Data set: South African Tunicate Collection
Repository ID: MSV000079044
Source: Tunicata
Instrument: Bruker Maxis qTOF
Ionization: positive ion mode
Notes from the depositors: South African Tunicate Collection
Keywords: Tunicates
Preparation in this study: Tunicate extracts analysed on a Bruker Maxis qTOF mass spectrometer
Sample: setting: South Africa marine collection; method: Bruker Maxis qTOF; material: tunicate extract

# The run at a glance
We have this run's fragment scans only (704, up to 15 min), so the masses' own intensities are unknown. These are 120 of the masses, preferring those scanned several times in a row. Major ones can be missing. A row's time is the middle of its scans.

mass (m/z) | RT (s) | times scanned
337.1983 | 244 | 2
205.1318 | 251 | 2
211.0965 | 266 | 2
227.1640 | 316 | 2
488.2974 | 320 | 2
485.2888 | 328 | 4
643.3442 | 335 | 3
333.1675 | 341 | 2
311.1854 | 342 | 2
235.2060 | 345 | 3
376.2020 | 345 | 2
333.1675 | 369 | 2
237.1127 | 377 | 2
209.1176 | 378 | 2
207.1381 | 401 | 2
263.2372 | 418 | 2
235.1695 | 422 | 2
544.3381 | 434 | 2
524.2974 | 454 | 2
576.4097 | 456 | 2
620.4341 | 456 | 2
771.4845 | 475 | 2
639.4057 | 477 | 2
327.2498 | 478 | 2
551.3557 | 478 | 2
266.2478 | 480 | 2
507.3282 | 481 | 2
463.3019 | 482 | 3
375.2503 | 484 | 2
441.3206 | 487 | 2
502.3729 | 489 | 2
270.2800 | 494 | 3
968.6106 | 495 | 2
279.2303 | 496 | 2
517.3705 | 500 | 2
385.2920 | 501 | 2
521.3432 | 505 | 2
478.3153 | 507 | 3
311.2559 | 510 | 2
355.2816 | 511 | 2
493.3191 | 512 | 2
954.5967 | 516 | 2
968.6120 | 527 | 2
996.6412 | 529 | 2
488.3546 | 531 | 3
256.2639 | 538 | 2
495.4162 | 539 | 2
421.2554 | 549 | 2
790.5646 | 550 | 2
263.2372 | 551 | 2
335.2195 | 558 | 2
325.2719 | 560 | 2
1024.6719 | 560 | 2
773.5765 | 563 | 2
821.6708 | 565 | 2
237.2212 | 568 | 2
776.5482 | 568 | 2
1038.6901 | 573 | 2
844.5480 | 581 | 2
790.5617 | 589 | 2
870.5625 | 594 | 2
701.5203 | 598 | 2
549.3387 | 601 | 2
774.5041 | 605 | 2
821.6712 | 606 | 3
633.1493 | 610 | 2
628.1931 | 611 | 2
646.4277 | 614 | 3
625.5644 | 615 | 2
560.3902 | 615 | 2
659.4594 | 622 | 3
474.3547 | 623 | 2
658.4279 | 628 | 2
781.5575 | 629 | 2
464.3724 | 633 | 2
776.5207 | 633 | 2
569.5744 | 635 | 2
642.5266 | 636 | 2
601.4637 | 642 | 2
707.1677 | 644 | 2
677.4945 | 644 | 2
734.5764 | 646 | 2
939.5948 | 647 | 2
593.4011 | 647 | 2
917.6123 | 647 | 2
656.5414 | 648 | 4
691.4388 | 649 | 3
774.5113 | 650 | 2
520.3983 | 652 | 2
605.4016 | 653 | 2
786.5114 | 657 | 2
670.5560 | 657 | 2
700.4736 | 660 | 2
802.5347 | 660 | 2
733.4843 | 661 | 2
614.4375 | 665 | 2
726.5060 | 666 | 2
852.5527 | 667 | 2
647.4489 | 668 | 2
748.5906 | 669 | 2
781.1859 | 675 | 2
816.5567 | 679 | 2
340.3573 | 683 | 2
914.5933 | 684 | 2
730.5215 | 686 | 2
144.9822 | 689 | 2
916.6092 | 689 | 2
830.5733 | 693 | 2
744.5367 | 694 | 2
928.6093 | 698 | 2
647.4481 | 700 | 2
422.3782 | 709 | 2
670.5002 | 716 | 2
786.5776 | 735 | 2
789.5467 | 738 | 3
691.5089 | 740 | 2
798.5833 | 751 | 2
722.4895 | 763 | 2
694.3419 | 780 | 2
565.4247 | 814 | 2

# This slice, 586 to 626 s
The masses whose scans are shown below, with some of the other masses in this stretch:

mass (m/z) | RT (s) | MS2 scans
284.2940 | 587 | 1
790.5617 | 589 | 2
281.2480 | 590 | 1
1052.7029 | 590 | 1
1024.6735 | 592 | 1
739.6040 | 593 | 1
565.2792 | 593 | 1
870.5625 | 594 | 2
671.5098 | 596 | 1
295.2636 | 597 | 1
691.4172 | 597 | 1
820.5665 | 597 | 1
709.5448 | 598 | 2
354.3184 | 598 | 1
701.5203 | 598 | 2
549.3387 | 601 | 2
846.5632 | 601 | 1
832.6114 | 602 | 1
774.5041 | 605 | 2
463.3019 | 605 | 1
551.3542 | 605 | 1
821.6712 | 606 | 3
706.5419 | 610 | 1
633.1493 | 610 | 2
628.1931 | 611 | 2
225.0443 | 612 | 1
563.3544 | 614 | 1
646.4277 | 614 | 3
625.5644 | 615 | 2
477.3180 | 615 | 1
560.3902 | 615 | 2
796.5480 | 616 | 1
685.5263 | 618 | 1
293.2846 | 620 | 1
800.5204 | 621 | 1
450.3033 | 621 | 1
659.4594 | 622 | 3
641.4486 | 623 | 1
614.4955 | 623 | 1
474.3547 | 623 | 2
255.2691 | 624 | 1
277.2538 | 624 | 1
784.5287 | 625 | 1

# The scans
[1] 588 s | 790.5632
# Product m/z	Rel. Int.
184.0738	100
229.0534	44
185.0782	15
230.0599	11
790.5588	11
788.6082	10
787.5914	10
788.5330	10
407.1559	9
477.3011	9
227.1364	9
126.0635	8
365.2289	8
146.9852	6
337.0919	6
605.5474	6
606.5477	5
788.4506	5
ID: Tentative composition C42H81NO10P+.
Peak formulas, by exact mass: 146.9852: C4H4O4P+; 184.0738: C5H15NO4P+; 365.2289: C28H29+; 477.3011: C24H46O7P+; 606.5477: C38H72NO4+ (loss of C4H9O6P); 790.5588: C42H81NO10P+ precursor

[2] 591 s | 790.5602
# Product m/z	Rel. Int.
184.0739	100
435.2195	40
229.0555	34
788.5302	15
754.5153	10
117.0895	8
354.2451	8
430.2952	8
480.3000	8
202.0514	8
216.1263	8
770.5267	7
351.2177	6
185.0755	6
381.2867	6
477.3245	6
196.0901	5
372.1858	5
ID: A weak lead: PC 34:2;O2, C42H80NO10P, [M+H]+.
Peak formulas, by exact mass: 184.0739: C5H15NO4P+; 202.0514: C11H8NO3+; 351.2177: C20H31O5+; 354.2451: C23H32NO2+; 381.2867: C19H41O7+

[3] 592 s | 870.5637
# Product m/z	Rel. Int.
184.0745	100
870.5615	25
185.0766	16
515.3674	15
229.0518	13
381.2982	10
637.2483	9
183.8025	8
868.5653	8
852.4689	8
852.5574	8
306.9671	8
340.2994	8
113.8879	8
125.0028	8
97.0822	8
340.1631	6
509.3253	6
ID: C50H81NO9P+; most likely C50H80NO9P as [M+H]+. No structure assigned. Class: Glycerophospholipids.
Peak formulas, by exact mass: 184.0745: C5H15NO4P+; 340.2994: C24H38N+; 381.2982: C23H41O4+; 852.5574: C50H79NO8P+ (loss of H2O); 870.5615: C50H81NO9P+ precursor

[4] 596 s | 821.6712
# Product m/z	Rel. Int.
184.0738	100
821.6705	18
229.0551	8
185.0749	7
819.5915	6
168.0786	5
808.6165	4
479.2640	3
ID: C45H94N2O8P+; most likely C45H93N2O8P as [M+H]+. No structure assigned. A better scan would help confirm this.
Peak formulas, by exact mass: 168.0786: C5H15NO3P+; 184.0738: C5H15NO4P+; 821.6705: C45H94N2O8P+ precursor

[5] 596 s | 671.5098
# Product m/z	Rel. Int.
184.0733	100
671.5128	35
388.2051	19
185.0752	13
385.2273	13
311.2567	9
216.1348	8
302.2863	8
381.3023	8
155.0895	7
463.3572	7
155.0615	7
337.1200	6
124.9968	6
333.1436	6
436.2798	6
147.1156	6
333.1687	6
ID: Lipid: SM 32:3;O2 (C37H71N2O6P, [M+H]+). Only the total of carbons and double bonds is known.
Peak formulas, by exact mass: 184.0733: C5H15NO4P+; 302.2863: C21H36N+; 311.2567: C19H35O3+; 385.2273: C19H34N2O4P+; 436.2798: C21H43NO6P+; 671.5128: C37H72N2O6P+ precursor

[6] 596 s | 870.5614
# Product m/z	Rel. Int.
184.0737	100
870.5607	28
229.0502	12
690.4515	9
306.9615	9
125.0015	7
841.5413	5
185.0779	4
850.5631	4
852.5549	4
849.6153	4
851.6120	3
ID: C50H81NO9P+; most likely C50H80NO9P as [M+H]+. No structure assigned.
Peak formulas, by exact mass: 184.0737: C5H15NO4P+; 229.0502: C13H9O4+; 690.4515: C39H65NO7P+ (loss of C11H16O2); 841.5413: C49H78O9P+ (loss of CH3N); 852.5549: C50H79NO8P+ (loss of H2O); 870.5607: C50H81NO9P+ precursor

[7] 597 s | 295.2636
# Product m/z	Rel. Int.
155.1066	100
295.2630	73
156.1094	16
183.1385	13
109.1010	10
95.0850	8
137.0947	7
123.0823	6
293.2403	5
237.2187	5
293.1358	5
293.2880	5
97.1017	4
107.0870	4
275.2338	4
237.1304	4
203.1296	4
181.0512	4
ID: C19H35O2+; most likely C19H34O2 as [M+H]+. No structure assigned. A better scan would help confirm this.
Peak formulas, by exact mass: 95.0850: C7H11+; 97.1017: C7H13+ (loss of C12H22O2); 107.0870: C8H11+ (loss of C11H24O2); 109.1010: C8H13+ (loss of C11H22O2); 155.1066: C9H15O2+ (loss of C10H20); 183.1385: C11H19O2+ (loss of C8H16); 295.2630: C19H35O2+ precursor

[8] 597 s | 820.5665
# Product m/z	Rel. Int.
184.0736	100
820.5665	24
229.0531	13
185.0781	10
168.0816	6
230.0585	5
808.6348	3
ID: Tentative composition C43H83NO11P+.
Peak formulas, by exact mass: 168.0816: C12H10N+; 184.0736: C5H15NO4P+; 820.5665: C43H83NO11P+ precursor

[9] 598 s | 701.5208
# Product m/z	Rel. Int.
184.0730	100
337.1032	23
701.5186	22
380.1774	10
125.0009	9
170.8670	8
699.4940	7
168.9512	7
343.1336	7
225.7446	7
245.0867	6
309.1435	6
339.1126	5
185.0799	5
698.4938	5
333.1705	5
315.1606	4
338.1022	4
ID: Tentative composition C38H74N2O7P+.
Peak formulas, by exact mass: 125.0009: C2H6O4P+; 184.0730: C5H15NO4P+; 185.0799: C9H13O4+; 701.5186: C38H74N2O7P+ precursor

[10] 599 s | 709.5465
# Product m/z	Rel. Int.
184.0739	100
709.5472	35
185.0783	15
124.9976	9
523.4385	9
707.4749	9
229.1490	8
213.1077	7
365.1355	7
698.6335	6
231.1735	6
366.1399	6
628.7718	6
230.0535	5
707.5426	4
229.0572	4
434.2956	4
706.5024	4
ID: A weak lead: PC 29:0, C37H74NO8P, [M+NH4]+.
Peak formulas, by exact mass: 124.9976: C4HN2O3+; 184.0739: C5H15NO4P+; 229.0572: C5H14N2O6P+; 231.1735: C16H23O+

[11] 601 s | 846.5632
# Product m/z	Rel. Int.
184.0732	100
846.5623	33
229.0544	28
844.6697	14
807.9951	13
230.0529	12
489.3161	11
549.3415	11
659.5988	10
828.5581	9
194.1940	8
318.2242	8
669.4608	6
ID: C48H81NO9P+; most likely C48H80NO9P as [M+H]+. No structure assigned.
Peak formulas, by exact mass: 184.0732: C5H15NO4P+; 318.2242: C23H28N+; 828.5581: C48H79NO8P+ (loss of H2O); 846.5623: C48H81NO9P+ precursor

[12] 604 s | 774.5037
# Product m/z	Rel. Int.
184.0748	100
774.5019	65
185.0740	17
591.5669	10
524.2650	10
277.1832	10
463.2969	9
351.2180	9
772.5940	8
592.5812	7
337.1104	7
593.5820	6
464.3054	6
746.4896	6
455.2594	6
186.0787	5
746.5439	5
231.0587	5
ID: PC 36:8, C44H72NO8P, [M+H]+; phosphatidylcholine by its class-specific fragments.
Peak formulas, by exact mass: 351.2180: C20H31O5+; 463.2969: C27H44O4P+; 774.5019: C44H73NO8P+ precursor

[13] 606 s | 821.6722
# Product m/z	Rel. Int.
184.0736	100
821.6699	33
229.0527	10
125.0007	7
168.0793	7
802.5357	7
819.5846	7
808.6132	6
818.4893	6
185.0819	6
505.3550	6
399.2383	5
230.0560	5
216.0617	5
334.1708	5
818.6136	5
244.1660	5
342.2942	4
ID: Tentative composition C45H94N2O8P+. Class: Glycerophospholipids.
Peak formulas, by exact mass: 125.0007: C2H6O4P+; 168.0793: C5H15NO3P+; 184.0736: C5H15NO4P+; 185.0819: C9H13O4+; 821.6699: C45H94N2O8P+ precursor

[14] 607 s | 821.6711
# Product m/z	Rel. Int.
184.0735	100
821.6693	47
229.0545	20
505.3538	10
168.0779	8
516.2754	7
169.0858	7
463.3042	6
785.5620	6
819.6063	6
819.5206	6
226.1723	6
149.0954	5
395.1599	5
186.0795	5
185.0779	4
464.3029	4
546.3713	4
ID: Probably PC 37:0, C45H90NO8P, as [M+NH4]+.
Peak formulas, by exact mass: 149.0954: C10H13O+; 168.0779: C5H15NO3P+; 169.0858: C9H13O3+; 184.0735: C5H15NO4P+; 821.6693: C45H94N2O8P+ precursor

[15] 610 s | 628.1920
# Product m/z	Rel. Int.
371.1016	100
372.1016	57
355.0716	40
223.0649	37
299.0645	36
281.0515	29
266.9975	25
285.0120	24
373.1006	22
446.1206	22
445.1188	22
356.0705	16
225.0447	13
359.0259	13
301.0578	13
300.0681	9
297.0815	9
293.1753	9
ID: Unknown.

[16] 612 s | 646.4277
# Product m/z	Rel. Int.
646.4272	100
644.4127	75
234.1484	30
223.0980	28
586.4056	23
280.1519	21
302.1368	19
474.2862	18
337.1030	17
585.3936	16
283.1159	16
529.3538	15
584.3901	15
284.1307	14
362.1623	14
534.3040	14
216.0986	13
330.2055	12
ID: Tentative composition C35H61NNaO8+. A better scan would help confirm this.
Peak formulas, by exact mass: 216.0986: C11H15NNaO2+; 223.0980: C12H15O4+; 280.1519: C13H23NNaO4+; 284.1307: C17H18NO3+; 474.2862: C25H41NNaO6+ (loss of C10H20O2); 534.3040: C27H45NNaO8+ (loss of C8H16); 584.3901: C33H55NNaO6+ (loss of C2H6O2); 586.4056: C33H57NNaO6+ (loss of C2H4O2); 646.4272: C35H61NNaO8+ precursor

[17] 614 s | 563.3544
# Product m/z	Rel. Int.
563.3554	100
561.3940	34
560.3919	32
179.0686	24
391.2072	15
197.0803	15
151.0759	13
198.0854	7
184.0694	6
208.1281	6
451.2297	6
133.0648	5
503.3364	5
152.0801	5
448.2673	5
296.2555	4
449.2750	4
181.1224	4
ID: Tentative composition C30H52NaO8+.

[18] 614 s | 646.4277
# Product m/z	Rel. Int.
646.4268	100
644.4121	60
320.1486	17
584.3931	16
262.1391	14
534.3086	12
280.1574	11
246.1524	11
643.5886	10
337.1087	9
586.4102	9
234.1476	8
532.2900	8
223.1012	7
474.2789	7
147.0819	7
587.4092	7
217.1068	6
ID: Tentative composition C35H61NNaO8+. A better scan would help confirm this.

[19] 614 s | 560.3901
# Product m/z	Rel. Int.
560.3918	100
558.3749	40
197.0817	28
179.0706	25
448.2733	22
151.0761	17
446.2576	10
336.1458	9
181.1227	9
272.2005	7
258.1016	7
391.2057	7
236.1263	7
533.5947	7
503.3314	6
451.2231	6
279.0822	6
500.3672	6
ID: Tentative composition C31H55NNaO6+.

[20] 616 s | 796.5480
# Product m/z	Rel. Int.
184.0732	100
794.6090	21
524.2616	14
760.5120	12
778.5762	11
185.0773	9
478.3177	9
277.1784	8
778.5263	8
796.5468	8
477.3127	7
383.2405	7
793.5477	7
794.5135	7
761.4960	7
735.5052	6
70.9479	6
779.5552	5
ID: C44H79NO9P+; most likely C44H78NO9P as [M+H]+. No structure assigned. Class: Glycerophospholipids.
Peak formulas, by exact mass: 184.0732: C5H15NO4P+; 277.1784: C17H25O3+; 477.3127: C28H46O4P+; 478.3177: C27H44NO6+; 796.5468: C44H79NO9P+ precursor

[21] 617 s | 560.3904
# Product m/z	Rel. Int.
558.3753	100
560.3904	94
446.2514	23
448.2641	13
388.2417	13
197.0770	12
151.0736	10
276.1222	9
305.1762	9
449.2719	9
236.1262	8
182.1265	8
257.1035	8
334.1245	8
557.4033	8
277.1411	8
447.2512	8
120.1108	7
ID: Tentative composition C31H55NNaO6+. A better scan would help confirm this.

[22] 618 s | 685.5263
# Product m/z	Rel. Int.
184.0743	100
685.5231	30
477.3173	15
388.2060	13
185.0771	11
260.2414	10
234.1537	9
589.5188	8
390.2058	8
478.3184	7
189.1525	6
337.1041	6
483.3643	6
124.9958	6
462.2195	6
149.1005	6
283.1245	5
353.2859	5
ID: Tentative composition C38H74N2O6P+.
Peak formulas, by exact mass: 184.0743: C5H15NO4P+; 353.2859: C25H37O+; 390.2058: C18H33NO6P+; 483.3643: C28H52O4P+; 685.5231: C38H74N2O6P+ precursor

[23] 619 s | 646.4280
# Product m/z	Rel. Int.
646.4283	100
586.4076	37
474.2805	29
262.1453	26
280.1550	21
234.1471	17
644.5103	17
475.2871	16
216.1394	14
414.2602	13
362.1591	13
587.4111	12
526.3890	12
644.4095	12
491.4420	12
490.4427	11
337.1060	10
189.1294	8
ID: Tentative composition C35H61NNaO8+.
Peak formulas, by exact mass: 216.1394: C14H18NO+; 234.1471: C12H21NNaO2+; 262.1453: C15H20NO3+; 280.1550: C15H22NO4+; 362.1591: C17H25NNaO6+; 414.2602: C23H37NNaO4+; 474.2805: C25H41NNaO6+ (loss of C10H20O2); 490.4427: C33H57NNa+ (loss of C2H4O8); 586.4076: C33H57NNaO6+ (loss of C2H4O2); 646.4283: C35H61NNaO8+ precursor

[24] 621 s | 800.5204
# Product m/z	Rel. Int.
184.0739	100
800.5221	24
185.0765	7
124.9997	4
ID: Tentative composition C44H76NNaO8P+.

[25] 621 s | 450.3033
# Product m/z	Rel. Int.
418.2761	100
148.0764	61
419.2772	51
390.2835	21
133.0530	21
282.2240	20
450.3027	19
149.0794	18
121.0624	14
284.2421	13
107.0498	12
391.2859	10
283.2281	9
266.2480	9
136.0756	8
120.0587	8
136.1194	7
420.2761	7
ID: Mass differences fit CH4O to 418.2761, C2H4O2 to 390.2835.

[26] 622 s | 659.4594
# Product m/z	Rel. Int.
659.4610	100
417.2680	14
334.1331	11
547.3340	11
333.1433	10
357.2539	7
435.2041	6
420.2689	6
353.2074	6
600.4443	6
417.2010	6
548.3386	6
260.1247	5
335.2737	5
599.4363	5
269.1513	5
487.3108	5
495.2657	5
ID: C36H64N2NaO7+; most likely C36H64N2O7 as [M+Na]+. No structure assigned. A better scan would help confirm this.
Peak formulas, by exact mass: 260.1247: C13H19NNaO3+; 417.2010: C20H30N2NaO6+; 547.3340: C28H48N2NaO7+ (loss of C8H16); 599.4363: C34H60N2NaO5+ (loss of C2H4O2); 659.4610: C36H64N2NaO7+ precursor

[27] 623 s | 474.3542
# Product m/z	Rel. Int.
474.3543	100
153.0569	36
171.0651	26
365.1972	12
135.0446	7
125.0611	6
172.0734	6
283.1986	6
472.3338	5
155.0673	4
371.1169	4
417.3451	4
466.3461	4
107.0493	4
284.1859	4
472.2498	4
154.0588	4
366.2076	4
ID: Tentative composition C29H48NO4+. A better scan would help confirm this.
Peak formulas, by exact mass: 107.0493: C7H7O+; 125.0611: C7H9O2+; 135.0446: C8H7O2+; 171.0651: C8H11O4+; 284.1859: C15H26NO4+ (loss of C14H22); 474.3543: C29H48NO4+ precursor

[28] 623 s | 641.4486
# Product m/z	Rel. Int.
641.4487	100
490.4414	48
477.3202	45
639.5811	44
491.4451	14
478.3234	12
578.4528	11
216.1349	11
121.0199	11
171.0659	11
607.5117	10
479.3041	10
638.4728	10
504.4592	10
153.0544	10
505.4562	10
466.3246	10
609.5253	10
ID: Tentative composition C36H62N2NaO6+. Another ion of the same compound would help confirm this.
Peak formulas, by exact mass: 153.0544: C8H9O3+; 171.0659: C8H11O4+; 216.1349: C12H19NNaO+; 504.4592: C34H59NNa+ (loss of C2H3NO6); 641.4487: C36H62N2NaO6+ precursor

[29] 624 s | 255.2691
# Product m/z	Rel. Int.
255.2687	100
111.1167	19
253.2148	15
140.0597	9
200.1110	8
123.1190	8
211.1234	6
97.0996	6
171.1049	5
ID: The ion is C17H35O+. A better scan would help confirm this.

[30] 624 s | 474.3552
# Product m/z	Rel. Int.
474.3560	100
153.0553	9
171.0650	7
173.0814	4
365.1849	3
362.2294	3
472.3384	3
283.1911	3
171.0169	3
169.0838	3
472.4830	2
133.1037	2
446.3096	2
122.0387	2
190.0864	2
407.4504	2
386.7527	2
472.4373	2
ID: Tentative composition C29H48NO4+. A better scan would help confirm this.

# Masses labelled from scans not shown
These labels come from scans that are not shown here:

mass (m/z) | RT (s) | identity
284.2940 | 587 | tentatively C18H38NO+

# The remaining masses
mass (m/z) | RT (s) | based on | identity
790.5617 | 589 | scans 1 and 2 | tentatively PC 34:2;O2, C42H80NO10P [M+H]+
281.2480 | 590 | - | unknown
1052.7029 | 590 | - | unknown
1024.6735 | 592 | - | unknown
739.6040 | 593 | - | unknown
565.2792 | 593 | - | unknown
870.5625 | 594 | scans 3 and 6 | probably C50H80NO9P [M+H]+
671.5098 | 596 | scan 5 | SM 32:3;O2, C37H71N2O6P [M+H]+
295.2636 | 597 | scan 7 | probably C19H34O2 [M+H]+
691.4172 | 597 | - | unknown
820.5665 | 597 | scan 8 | tentatively C43H83NO11P+
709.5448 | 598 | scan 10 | tentatively PC 29:0, C37H74NO8P [M+NH4]+
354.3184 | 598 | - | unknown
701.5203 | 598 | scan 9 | tentatively C38H74N2O7P+
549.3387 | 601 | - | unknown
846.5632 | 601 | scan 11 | probably C48H80NO9P [M+H]+
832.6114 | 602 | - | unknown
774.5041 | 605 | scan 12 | PC 36:8, C44H72NO8P [M+H]+
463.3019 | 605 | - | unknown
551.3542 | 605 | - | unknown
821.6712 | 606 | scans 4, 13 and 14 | likely PC 37:0, C45H90NO8P [M+NH4]+
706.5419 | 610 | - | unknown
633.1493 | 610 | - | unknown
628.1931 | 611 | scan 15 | unknown
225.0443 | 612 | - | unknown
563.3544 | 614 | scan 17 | tentatively C30H52NaO8+
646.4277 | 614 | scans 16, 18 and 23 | tentatively C35H61NNaO8+
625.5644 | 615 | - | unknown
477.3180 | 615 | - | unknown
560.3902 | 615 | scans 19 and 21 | tentatively C31H55NNaO6+
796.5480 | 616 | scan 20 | probably C44H78NO9P [M+H]+
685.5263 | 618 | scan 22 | tentatively C38H74N2O6P+
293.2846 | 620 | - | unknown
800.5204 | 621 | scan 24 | tentatively C44H76NNaO8P+
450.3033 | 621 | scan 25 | unknown
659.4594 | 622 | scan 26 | probably C36H64N2O7 [M+Na]+
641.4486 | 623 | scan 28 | tentatively C36H62N2NaO6+
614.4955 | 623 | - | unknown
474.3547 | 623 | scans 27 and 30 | tentatively C29H48NO4+
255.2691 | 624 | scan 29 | probably C17H35O+
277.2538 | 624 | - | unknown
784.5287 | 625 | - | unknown